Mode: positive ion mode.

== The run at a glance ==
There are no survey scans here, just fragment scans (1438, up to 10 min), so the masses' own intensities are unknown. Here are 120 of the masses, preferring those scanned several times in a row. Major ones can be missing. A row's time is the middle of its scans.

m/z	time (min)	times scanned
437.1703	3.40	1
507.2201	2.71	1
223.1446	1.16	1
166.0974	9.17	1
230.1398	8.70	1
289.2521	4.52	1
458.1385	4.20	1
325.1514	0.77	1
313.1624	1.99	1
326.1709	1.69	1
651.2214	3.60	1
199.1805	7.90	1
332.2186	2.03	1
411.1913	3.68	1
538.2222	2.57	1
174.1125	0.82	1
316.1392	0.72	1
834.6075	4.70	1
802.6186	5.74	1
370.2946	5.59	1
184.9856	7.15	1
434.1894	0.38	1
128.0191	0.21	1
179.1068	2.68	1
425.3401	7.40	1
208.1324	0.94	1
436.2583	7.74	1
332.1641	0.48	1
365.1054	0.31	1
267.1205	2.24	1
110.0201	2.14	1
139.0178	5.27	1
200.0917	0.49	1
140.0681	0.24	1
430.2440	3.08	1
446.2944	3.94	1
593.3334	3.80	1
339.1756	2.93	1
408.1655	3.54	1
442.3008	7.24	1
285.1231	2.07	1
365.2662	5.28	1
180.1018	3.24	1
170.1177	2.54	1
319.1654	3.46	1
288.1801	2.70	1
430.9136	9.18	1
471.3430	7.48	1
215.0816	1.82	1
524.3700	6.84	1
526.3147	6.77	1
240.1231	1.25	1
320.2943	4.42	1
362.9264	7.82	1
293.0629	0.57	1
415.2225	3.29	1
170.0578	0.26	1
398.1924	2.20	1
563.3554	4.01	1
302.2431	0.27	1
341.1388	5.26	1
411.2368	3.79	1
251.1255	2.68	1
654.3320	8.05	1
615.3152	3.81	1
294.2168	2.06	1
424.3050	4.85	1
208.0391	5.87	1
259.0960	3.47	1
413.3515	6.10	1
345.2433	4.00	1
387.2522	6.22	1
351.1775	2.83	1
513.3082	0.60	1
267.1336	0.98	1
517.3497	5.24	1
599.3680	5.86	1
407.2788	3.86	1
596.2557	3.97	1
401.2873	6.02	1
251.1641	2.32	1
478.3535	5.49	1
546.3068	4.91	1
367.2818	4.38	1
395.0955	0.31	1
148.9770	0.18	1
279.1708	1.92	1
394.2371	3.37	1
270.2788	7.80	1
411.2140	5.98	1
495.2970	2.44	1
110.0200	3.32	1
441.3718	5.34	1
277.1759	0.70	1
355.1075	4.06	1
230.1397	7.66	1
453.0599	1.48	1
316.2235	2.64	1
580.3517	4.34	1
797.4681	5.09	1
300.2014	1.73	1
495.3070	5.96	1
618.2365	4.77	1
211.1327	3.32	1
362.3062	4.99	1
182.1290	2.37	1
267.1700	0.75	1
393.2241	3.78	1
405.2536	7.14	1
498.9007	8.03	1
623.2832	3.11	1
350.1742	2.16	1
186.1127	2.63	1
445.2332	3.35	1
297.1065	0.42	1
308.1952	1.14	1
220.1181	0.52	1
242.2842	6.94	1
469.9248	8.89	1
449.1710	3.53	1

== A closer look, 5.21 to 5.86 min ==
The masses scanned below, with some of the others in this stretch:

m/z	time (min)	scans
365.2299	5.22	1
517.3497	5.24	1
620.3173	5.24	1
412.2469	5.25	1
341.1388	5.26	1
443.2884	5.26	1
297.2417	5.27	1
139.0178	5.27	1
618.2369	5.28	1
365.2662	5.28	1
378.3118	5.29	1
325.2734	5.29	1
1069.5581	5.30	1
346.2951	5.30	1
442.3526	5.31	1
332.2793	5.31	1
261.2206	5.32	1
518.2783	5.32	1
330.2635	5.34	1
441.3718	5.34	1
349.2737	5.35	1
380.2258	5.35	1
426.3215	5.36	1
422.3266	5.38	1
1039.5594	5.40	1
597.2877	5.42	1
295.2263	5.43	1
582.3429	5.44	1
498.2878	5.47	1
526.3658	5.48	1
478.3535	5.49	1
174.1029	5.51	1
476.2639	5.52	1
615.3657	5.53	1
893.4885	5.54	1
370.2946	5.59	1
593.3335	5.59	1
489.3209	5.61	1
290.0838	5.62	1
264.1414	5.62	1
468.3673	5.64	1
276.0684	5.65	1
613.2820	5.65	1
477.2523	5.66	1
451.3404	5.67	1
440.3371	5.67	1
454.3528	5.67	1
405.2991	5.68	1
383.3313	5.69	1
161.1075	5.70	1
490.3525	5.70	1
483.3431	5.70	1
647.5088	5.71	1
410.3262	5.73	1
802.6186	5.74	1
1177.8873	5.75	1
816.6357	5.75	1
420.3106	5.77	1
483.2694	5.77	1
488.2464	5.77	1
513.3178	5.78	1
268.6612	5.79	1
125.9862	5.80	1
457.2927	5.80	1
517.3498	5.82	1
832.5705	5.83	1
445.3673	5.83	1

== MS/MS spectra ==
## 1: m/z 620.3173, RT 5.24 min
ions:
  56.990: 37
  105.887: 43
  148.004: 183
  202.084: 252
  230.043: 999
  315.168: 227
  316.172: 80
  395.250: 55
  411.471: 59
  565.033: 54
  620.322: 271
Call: Best ion formula, uncertain: C27H52NNaO11P+. Another ion of the same compound would help confirm this. Estimated probability 0.55.
Assigned peaks: 315.168 C15H25NO6+•; 620.322 precursor

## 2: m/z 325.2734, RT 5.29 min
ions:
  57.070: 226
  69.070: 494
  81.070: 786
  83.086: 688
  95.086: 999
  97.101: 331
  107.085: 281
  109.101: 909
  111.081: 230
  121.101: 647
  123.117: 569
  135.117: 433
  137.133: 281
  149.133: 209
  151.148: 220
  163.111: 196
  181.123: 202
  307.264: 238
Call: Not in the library, but it fragments like FA 16:1 offset by +70.0419 = +C4H6O. So [M+H]+ of C20H36O3. The formula is firmer than the structure.
Assigned peaks: 57.070 C4H9+; 69.070 C5H9+; 81.070 C6H9+; 83.086 C6H11+; 95.086 C7H11+; 97.101 C7H13+; 107.085 C8H11+; 109.101 C8H13+; 111.081 C7H11O+; 121.101 C9H13+; 123.117 C9H15+; 135.117 C10H15+; 137.133 C10H17+; 149.133 C11H17+; 151.148 C11H19+; 163.111 C11H15O+; 181.123 C11H17O2+; 307.264 C20H35O2+ (loss of H2O)

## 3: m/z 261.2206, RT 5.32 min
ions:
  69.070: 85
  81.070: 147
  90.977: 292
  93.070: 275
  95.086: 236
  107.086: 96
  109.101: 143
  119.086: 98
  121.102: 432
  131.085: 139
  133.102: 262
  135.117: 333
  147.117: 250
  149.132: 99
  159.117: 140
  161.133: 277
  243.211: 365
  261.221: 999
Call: The ion is C18H29O+. Estimated probability 1.00.
Assigned peaks: 69.070 C5H9+; 81.070 C6H9+; 93.070 C7H9+; 95.086 C7H11+; 107.086 C8H11+; 109.101 C8H13+; 119.086 C9H11+; 121.102 C9H13+; 131.085 C10H11+; 133.102 C10H13+; 135.117 C10H15+; 147.117 C11H15+; 149.132 C11H17+; 159.117 C12H15+; 161.133 C12H17+; 243.211 C18H27+ (loss of H2O); 261.221 precursor

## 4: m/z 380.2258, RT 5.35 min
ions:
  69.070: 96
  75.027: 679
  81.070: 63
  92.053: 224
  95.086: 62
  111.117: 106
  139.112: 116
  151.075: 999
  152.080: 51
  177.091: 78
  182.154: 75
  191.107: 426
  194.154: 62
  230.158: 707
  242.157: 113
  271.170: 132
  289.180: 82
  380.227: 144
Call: C21H34NO3S+; most likely C21H33NO3S as [M+H]+. No structure assigned. Estimated probability 0.99. Class: Benzopyrans.
Assigned peaks: 69.070 C5H9+; 75.027 C3H7S+; 81.070 C6H9+; 92.053 C3H10NS+; 95.086 C7H11+; 111.117 C8H15+; 139.112 C9H15O+; 151.075 C9H11O2+; 177.091 C11H13O2+; 182.154 C11H20NO+; 191.107 C12H15O2+; 194.154 C12H20NO+; 230.158 C12H24NOS+; 242.157 C13H24NOS+; 271.170 C18H23O2+; 289.180 C18H25O3+ (loss of C3H9NS); 380.227 precursor
Possible structures for C21H33NO3S [M+H]+ (probability): CSCCNC(=O)C(C)CCCC1(C)CCc2cc(O)c(C)c(C)c2O1 (in silico) 0.21; none of these 0.79

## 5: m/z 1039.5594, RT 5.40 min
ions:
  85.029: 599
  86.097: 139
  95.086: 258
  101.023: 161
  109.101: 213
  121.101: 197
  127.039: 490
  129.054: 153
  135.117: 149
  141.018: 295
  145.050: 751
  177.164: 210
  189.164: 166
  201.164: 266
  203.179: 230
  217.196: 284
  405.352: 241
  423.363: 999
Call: By mass alone: 135.117 C10H15+, 127.039 C6H7O3+, 121.101 C9H13+, 109.101 C8H13+, 101.023 C4H5O3+, 95.086 C7H11+, 86.097 C5H12N+, 85.029 C4H5O2+.

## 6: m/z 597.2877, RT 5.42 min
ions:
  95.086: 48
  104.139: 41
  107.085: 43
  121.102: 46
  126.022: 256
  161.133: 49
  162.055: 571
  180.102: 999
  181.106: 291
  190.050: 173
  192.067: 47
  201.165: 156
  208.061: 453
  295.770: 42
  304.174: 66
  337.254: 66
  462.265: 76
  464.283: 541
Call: [M+NH4]+ of C26H45NO9S2; probably Taurochenodeoxycholic acid 3-sulfate, CC(CCC(=O)NCCS(=O)(=O)O)C1CCC2C3C(O)CC4CC(OS(=O)(=O)O)CCC4(C)C3CCC12C or a near isomer. Estimated probability 0.72.
Assigned peaks: 95.086 C7H11+; 107.085 C8H11+; 121.102 C9H13+; 126.022 C2H8NO3S+; 161.133 C12H17+; 162.055 C9H8NO2+; 180.102 C10H14NO2+; 190.050 C10H8NO3+; 192.067 C10H10NO3+; 201.165 C15H21+; 208.061 C10H10NO4+; 337.254 C24H33O+
Possible structures for C26H45NO9S2 [M+NH4]+ (probability): Taurochenodeoxycholic acid 3-sulfate, CC(CCC(=O)NCCS(=O)(=O)O)C1CCC2C3C(O)CC4CC(OS(=O)(=O)O)CCC4(C)C3CCC12C 0.27; Taurochenodeoxycholic acid 7-sulfate, CC(CCC(=O)NCCS(=O)(=O)O)C1CCC2C3C(OS(=O)(=O)O)CC4CC(O)CCC4(C)C3CCC12C 0.08; taurodeoxycholic acid 3-sulfate, CC(CCC(=O)NCCS(=O)(=O)O)C1CCC2C3CCC4CC(OS(=O)(=O)O)CCC4(C)C3CC(O)C12C 0.07; none of these 0.58

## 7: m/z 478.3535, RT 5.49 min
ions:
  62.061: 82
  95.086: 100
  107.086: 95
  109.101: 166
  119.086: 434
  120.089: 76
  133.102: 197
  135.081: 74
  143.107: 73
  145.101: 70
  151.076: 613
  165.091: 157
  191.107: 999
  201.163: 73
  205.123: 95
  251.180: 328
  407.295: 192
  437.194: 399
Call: C28H48NO5+; most likely C28H44O5 as [M+NH4]+. No structure assigned. Estimated probability 0.95. Class: Prenol lipids.
Assigned peaks: 95.086 C7H11+; 107.086 C8H11+; 109.101 C8H13+; 119.086 C9H11+; 133.102 C10H13+; 135.081 C9H11O+; 143.107 C8H15O2+; 145.101 C11H13+; 151.076 C9H11O2+; 165.091 C10H13O2+; 191.107 C12H15O2+; 201.163 C15H21+; 205.123 C13H17O2+; 251.180 C19H23+; 407.295 C28H39O2+

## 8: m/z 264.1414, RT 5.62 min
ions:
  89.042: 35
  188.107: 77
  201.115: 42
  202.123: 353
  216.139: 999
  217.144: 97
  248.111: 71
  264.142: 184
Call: Best formula C15H21NOS as [M+H]+; not identified further.
Assigned peaks: 188.107 C12H14NO+ (loss of C3H8S); 202.123 C13H16NO+ (loss of C2H6S); 216.139 C14H18NO+ (loss of CH4S); 248.111 C14H18NOS+ (loss of CH4); 264.142 precursor

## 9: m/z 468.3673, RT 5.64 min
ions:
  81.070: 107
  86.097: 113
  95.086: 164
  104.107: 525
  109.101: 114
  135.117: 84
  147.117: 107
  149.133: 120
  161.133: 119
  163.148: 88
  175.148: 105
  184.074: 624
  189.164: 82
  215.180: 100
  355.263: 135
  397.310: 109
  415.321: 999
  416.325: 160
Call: By mass alone: 163.148 C12H19+, 161.133 C12H17+, 149.133 C11H17+, 147.117 C11H15+, 135.117 C10H15+, 109.101 C8H13+, 104.107 C5H14NO+, 95.086 C7H11+, 86.097 C5H12N+, 81.070 C6H9+. Often a marker: 104.107 (choline); isomers are possible.

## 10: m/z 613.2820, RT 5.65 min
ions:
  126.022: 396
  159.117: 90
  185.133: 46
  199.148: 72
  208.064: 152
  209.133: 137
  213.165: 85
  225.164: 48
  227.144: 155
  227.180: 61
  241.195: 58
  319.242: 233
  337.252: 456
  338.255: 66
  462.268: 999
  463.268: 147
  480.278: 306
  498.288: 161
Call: The ion is C26H49N2O10S2+. Estimated probability 0.99. Class: Steroids and steroid derivatives.
Assigned peaks: 126.022 C2H8NO3S+; 159.117 C12H15+; 185.133 C14H17+; 199.148 C15H19+; 208.064 C7H14NO4S+; 213.165 C16H21+; 225.164 C17H21+; 227.144 C16H19O+; 227.180 C17H23+; 241.195 C18H25+

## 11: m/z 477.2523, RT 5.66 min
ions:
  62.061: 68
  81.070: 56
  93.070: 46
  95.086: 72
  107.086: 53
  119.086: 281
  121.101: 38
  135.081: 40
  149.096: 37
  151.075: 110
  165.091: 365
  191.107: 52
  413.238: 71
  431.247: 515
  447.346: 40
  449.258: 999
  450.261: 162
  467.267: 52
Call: Neutral losses: CO to 449.258, CH2O2 to 431.247. By mass alone: 119.086 C9H11+, 107.086 C8H11+, 95.086 C7H11+, 81.070 C6H9+, 62.061 C2H8NO+. Candidate ion formulas, none certain: C32H33N2O2+ 0.21.

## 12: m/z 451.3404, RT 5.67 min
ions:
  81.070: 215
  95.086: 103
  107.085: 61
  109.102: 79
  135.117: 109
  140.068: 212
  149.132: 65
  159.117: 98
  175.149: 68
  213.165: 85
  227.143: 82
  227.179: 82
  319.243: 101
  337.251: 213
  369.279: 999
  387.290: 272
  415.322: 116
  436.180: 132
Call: C27H47O5+; most likely C27H46O5 as [M+H]+. No structure assigned. Estimated probability 0.89. Class: Steroids and steroid derivatives.
Assigned peaks: 81.070 C6H9+; 95.086 C7H11+; 107.085 C8H11+; 109.102 C8H13+; 135.117 C10H15+; 149.132 C11H17+; 159.117 C12H15+; 175.149 C13H19+; 227.143 C16H19O+; 227.179 C17H23+; 319.243 C24H31+; 337.251 C24H33O+; 369.279 C25H37O2+; 387.290 C25H39O3+; 415.322 C27H43O3+ (loss of 2 H2O)
Possible structures for C27H46O5 [M+H]+ (probability): CCOC1CCC2(C)C(C1)CC(O)C1C2CC(O)C2(C)C(C(C)CCC(=O)OC)CCC12 0.18; COC(=O)CCC(C)C1CCC2C3C(OC)CC4CC(O)CCC4(C)C3CC(OC)C12C 0.08; none of these 0.74

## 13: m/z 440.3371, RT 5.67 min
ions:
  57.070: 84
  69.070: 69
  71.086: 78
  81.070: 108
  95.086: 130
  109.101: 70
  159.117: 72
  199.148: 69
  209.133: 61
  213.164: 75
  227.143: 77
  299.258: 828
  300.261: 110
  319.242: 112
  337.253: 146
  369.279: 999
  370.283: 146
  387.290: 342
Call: [M+NH4]+ of C25H42O5; probably Cholic Acid, Methyl Ester, COC(=O)CCC(C)C1CCC2C3C(O)CC4CC(O)CCC4(C)C3CC(O)C12C or a near isomer. Estimated probability 0.88. Class: Steroids and steroid derivatives.
Assigned peaks: 57.070 C4H9+; 69.070 C5H9+; 71.086 C5H11+; 81.070 C6H9+; 95.086 C7H11+; 109.101 C8H13+; 159.117 C12H15+; 199.148 C15H19+; 209.133 C16H17+; 213.164 C16H21+; 227.143 C16H19O+; 299.258 C18H35O3+; 337.253 C24H33O+; 369.279 C25H37O2+; 387.290 C25H39O3+ (loss of 2 H2O + NH3)
Possible structures for C25H42O5 [M+NH4]+ (probability): Cholic Acid, Methyl Ester, COC(=O)CCC(C)C1CCC2C3C(O)CC4CC(O)CCC4(C)C3CC(O)C12C 0.26; CC(CC(C)C1CCC2C3C(O)CC4CC(O)CCC4(C)C3CC(O)C12C)C(=O)O 0.06; COC(=O)CCC(C)C1CC(O)C2C3C(O)CC4CC(O)CCC4(C)C3CCC12C 0.03; none of these 0.65

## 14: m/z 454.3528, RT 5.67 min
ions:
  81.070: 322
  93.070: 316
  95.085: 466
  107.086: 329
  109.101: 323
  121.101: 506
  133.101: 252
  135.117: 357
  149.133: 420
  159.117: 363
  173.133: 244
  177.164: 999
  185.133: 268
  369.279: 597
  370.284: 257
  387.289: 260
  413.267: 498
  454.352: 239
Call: C26H48NO5+; most likely C26H44O5 as [M+NH4]+. No structure assigned. Estimated probability 0.91.
Assigned peaks: 81.070 C6H9+; 93.070 C7H9+; 95.085 C7H11+; 107.086 C8H11+; 109.101 C8H13+; 121.101 C9H13+; 133.101 C10H13+; 135.117 C10H15+; 149.133 C11H17+; 159.117 C12H15+; 173.133 C13H17+; 177.164 C13H21+; 185.133 C14H17+; 369.279 C25H37O2+; 387.289 C25H39O3+; 454.352 precursor

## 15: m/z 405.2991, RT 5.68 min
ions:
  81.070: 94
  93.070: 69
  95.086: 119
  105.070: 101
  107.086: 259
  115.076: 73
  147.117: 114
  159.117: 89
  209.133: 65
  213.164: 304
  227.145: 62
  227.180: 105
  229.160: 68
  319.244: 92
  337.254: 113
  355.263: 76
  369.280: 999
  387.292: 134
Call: Comes out with scan 13, and the two masses fit one molecule, C25H42O5, as [M+NH4]+ there and [M+H-H2O]+ here. The ion is then C25H41O4+.
Assigned peaks: 81.070 C6H9+; 93.070 C7H9+; 95.086 C7H11+; 105.070 C8H9+; 107.086 C8H11+; 115.076 C6H11O2+; 147.117 C11H15+; 159.117 C12H15+; 209.133 C16H17+; 213.164 C16H21+; 227.180 C17H23+; 229.160 C16H21O+; 319.244 C24H31+; 337.254 C24H33O+; 355.263 C24H35O2+; 369.280 C25H37O2+ (loss of 2 H2O)

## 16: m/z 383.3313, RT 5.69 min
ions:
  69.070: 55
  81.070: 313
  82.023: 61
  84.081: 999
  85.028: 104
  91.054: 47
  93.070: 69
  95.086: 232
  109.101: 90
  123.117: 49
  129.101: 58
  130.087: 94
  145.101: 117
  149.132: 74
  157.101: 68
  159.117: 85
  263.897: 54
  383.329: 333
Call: By mass alone: 159.117 C12H15+, 157.101 C12H13+, 149.132 C11H17+, 145.101 C11H13+, 130.087 C6H12NO2+, 109.101 C8H13+, 95.086 C7H11+, 93.070 C7H9+, 85.028 C4H5O2+, 84.081 C5H10N+, 81.070 C6H9+, 69.070 C5H9+. Often a marker: 84.081 (lysine or pipecolate immonium); isomers are possible.

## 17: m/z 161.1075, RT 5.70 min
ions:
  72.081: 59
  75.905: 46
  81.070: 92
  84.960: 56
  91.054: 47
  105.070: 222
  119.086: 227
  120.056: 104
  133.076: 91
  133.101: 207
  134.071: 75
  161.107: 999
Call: Best ion formula, uncertain: C10H13N2+. Estimated probability 0.83.
Assigned peaks: 72.081 C4H10N+ (loss of C6H3N); 81.070 C6H9+ (loss of C4H4N2); 91.054 C7H7+ (loss of C3H6N2); 105.070 C8H9+ (loss of C2H4N2); 119.086 C9H11+ (loss of CH2N2); 133.076 C8H9N2+ (loss of C2H4); 161.107 precursor
Possible structures for C10H12N2 [M+H]+ (probability): 1-(cyclopenten-1-yl)-3-diazocyclopentene, [N-]=[N+]=C1C=C(C2=CCCC2)CC1 0.39; 6-tert-butyl-1,4-diazacycloocta-2,3,5,7,8-pentaene, CC(C)(C)C1=CN=C=CN=C=C1 0.11; 3-methyl-9-methylidene-4H-diazecine, C=C1C=CC=CCC(C)=NN=C1 0.10; none of these 0.40

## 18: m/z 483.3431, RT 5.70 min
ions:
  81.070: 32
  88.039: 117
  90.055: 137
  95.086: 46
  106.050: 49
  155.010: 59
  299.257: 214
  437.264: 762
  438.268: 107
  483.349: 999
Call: By mass alone: 106.050 C3H8NO3+, 95.086 C7H11+, 90.055 C3H8NO2+, 88.039 C3H6NO2+.

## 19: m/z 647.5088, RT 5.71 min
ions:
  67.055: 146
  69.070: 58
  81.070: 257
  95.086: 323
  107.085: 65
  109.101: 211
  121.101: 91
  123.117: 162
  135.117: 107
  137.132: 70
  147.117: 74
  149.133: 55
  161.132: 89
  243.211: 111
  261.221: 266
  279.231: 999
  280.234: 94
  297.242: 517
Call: The ion is C36H71O9+. Another ion of the same compound would help confirm this. Estimated probability 0.92.
Assigned peaks: 67.055 C5H7+; 69.070 C5H9+; 81.070 C6H9+; 95.086 C7H11+; 107.085 C8H11+; 109.101 C8H13+; 121.101 C9H13+; 123.117 C9H15+; 135.117 C10H15+; 137.132 C10H17+; 147.117 C11H15+; 149.133 C11H17+; 161.132 C12H17+; 243.211 C18H27+; 261.221 C18H29O+; 279.231 C18H31O2+; 297.242 C18H33O3+

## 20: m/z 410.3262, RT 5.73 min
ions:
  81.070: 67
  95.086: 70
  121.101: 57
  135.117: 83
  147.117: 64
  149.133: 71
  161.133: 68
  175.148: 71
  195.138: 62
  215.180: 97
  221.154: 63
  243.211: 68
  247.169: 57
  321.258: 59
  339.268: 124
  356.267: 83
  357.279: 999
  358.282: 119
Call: [M+NH4]+ of C24H40O4: ChenoDeoxyCholic acid, CC(CCC(=O)O)C1CCC2C3C(O)CC4CC(O)CCC4(C)C3CCC12C, or an isomer much like it. Estimated probability 0.91. Class: Steroids and steroid derivatives.
Assigned peaks: 81.070 C6H9+; 95.086 C7H11+; 121.101 C9H13+; 135.117 C10H15+; 147.117 C11H15+; 149.133 C11H17+; 161.133 C12H17+; 175.148 C13H19+; 195.138 C12H19O2+; 215.180 C16H23+; 221.154 C14H21O2+; 321.258 C24H33+; 339.268 C24H35O+; 357.279 C24H37O2+ (loss of 2 H2O + NH3)

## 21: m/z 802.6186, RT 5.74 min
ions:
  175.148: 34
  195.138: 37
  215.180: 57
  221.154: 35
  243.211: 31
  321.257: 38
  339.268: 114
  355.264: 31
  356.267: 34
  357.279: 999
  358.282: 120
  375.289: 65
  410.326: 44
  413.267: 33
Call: Appears at about the same time as scan 20, and the two masses fit one molecule, C24H40O4, as [M+NH4]+ there and [2M+NH4]+ here. The ion is then C48H84NO8+.
Assigned peaks: 215.180 C16H23+; 339.268 C24H35O+; 357.279 C24H37O2+; 375.289 C24H39O3+; 410.326 C24H44NO4+

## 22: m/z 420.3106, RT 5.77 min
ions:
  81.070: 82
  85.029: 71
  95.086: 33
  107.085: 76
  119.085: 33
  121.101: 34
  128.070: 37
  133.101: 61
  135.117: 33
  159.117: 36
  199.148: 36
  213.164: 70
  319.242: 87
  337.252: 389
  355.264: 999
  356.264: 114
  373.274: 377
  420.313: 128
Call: The ion is C25H42NO4+. Estimated probability 1.00. Class: Steroids and steroid derivatives.
Assigned peaks: 81.070 C6H9+; 85.029 C4H5O2+; 107.085 C8H11+; 133.101 C10H13+; 213.164 C16H21+; 319.242 C24H31+; 337.252 C24H33O+; 355.264 C24H35O2+; 373.274 C24H37O3+ (loss of CH5NO); 420.313 precursor

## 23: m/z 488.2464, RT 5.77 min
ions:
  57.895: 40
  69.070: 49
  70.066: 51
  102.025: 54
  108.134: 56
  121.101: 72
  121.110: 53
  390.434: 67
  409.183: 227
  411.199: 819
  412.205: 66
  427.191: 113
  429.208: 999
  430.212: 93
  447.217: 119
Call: By mass alone: 121.101 C9H13+, 70.066 C4H8N+.

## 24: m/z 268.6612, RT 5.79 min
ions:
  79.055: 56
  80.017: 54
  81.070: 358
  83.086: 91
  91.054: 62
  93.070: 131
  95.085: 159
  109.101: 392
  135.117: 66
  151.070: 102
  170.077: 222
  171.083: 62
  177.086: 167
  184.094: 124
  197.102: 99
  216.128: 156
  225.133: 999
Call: Not annotated.

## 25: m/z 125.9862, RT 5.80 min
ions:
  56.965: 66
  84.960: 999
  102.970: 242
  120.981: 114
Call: Likely calcium adduct ion: CaC3H4NO2+. Estimated probability 0.65.

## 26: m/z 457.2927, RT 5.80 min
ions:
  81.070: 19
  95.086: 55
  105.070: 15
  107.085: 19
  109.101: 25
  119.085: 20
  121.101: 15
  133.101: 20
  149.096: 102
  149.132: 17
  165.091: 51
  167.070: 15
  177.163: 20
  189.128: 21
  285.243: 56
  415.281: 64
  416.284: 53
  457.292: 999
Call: C26H42NaO5+; most likely C26H42O5 as [M+Na]+. No structure assigned. Estimated probability 0.76.
Assigned peaks: 81.070 C6H9+; 95.086 C7H11+; 105.070 C8H9+; 107.085 C8H11+; 109.101 C8H13+; 119.085 C9H11+; 121.101 C9H13+; 133.101 C10H13+; 149.096 C10H13O+; 149.132 C11H17+; 165.091 C10H13O2+; 167.070 C9H11O3+; 177.163 C13H21+; 189.128 C13H17O+; 285.243 C17H33O3+; 415.281 C24H40NaO4+ (loss of C2H2O); 457.292 precursor

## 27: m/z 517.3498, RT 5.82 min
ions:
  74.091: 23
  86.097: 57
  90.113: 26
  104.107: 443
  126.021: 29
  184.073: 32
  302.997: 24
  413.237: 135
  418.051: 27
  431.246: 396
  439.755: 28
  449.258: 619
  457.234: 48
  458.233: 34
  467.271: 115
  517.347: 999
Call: By mass alone: 104.107 C5H14NO+, 86.097 C5H12N+. Often a marker: 104.107 (choline); isomers are possible.

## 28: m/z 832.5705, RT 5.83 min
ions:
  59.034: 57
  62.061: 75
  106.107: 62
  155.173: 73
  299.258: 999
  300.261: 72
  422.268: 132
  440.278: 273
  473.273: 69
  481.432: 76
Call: A weak lead: PC 38:5, C46H82NO8P, [M+Na]+. What was isolated is the M+2 isotope of that ion. Estimated probability 0.65.

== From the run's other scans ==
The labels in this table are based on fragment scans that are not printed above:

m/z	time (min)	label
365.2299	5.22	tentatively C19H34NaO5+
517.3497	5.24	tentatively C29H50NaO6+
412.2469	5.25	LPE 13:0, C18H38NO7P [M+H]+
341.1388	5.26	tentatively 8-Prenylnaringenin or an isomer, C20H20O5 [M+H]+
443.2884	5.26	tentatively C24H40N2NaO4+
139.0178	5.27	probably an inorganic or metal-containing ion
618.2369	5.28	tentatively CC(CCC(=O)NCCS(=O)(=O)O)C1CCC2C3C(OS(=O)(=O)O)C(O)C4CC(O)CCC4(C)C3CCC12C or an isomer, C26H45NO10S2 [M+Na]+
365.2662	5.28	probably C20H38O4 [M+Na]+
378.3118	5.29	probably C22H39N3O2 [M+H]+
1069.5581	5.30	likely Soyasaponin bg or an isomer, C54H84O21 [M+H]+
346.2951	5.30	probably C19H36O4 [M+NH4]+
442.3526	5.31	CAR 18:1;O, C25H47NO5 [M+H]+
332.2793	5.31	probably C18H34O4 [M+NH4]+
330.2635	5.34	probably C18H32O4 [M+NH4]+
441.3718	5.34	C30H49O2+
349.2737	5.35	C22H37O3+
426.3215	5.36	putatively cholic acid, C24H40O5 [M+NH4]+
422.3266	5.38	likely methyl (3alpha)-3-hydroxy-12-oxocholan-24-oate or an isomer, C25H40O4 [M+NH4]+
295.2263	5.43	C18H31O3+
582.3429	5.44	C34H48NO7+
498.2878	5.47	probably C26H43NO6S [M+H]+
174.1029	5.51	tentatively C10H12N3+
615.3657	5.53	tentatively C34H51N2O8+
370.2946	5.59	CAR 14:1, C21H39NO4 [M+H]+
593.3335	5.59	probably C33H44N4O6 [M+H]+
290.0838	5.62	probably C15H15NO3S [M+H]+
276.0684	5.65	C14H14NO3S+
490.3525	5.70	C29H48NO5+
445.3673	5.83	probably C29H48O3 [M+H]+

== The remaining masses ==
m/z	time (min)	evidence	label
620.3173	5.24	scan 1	tentatively C27H52NNaO11P+
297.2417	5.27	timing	probably [M+H-H2O]+ of the molecule that gives 332.2793 (C18H34O4)
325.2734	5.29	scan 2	probably C20H36O3 [M+H]+
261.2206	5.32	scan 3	C18H29O+
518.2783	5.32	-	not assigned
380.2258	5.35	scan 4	probably C21H33NO3S [M+H]+
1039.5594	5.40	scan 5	not assigned
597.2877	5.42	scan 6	likely Taurochenodeoxycholic acid 3-sulfate or an isomer, C26H45NO9S2 [M+NH4]+
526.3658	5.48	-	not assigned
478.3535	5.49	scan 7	probably C28H44O5 [M+NH4]+
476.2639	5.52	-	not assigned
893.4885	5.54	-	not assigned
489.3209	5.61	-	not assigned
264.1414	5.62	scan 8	probably C15H21NOS [M+H]+
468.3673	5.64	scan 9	not assigned
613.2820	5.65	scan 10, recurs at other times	C26H49N2O10S2+ (perhaps background, or a peak's tail)
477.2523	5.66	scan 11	not assigned
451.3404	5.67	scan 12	probably C27H46O5 [M+H]+
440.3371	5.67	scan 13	likely Cholic Acid, Methyl Ester or an isomer, C25H42O5 [M+NH4]+
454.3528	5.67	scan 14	probably C26H44O5 [M+NH4]+
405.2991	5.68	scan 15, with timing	probably [M+H-H2O]+ of the molecule that gives 440.3371 (likely Cholic Acid, Methyl Ester or an isomer)
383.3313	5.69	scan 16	not assigned
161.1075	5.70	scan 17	tentatively C10H13N2+
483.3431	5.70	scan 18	not assigned
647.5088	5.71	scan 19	probably C36H71O9+
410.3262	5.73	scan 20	ChenoDeoxyCholic acid or an isomer, C24H40O4 [M+NH4]+
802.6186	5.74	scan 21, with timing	probably [2M+NH4]+ of the molecule that gives 410.3262 (ChenoDeoxyCholic acid or an isomer)
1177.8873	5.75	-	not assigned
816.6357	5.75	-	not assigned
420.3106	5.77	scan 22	C25H42NO4+
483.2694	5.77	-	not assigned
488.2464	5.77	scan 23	not assigned
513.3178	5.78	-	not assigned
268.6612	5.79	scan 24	not assigned
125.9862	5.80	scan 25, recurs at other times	probably a calcium adduct ion (perhaps background, or a peak's tail)
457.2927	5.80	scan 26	probably C26H42O5 [M+Na]+
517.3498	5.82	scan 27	not assigned
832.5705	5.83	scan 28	perhaps an isotope peak of C46H82NNaO8P+

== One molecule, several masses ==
- At 5.31 min, 2 masses probably come from one molecule, C18H34O4: 332.2793 [M+NH4]+ and 297.2417 [M+H-H2O]+.
- At 5.67 min, 2 masses probably come from one molecule, likely Cholic Acid, Methyl Ester or an isomer (C25H42O5): 440.3371 [M+NH4]+ and 405.2991 [M+H-H2O]+.
- At 5.73 min, 2 masses probably come from one molecule, ChenoDeoxyCholic acid or an isomer (C24H40O4): 410.3262 [M+NH4]+ and 802.6186 [2M+NH4]+.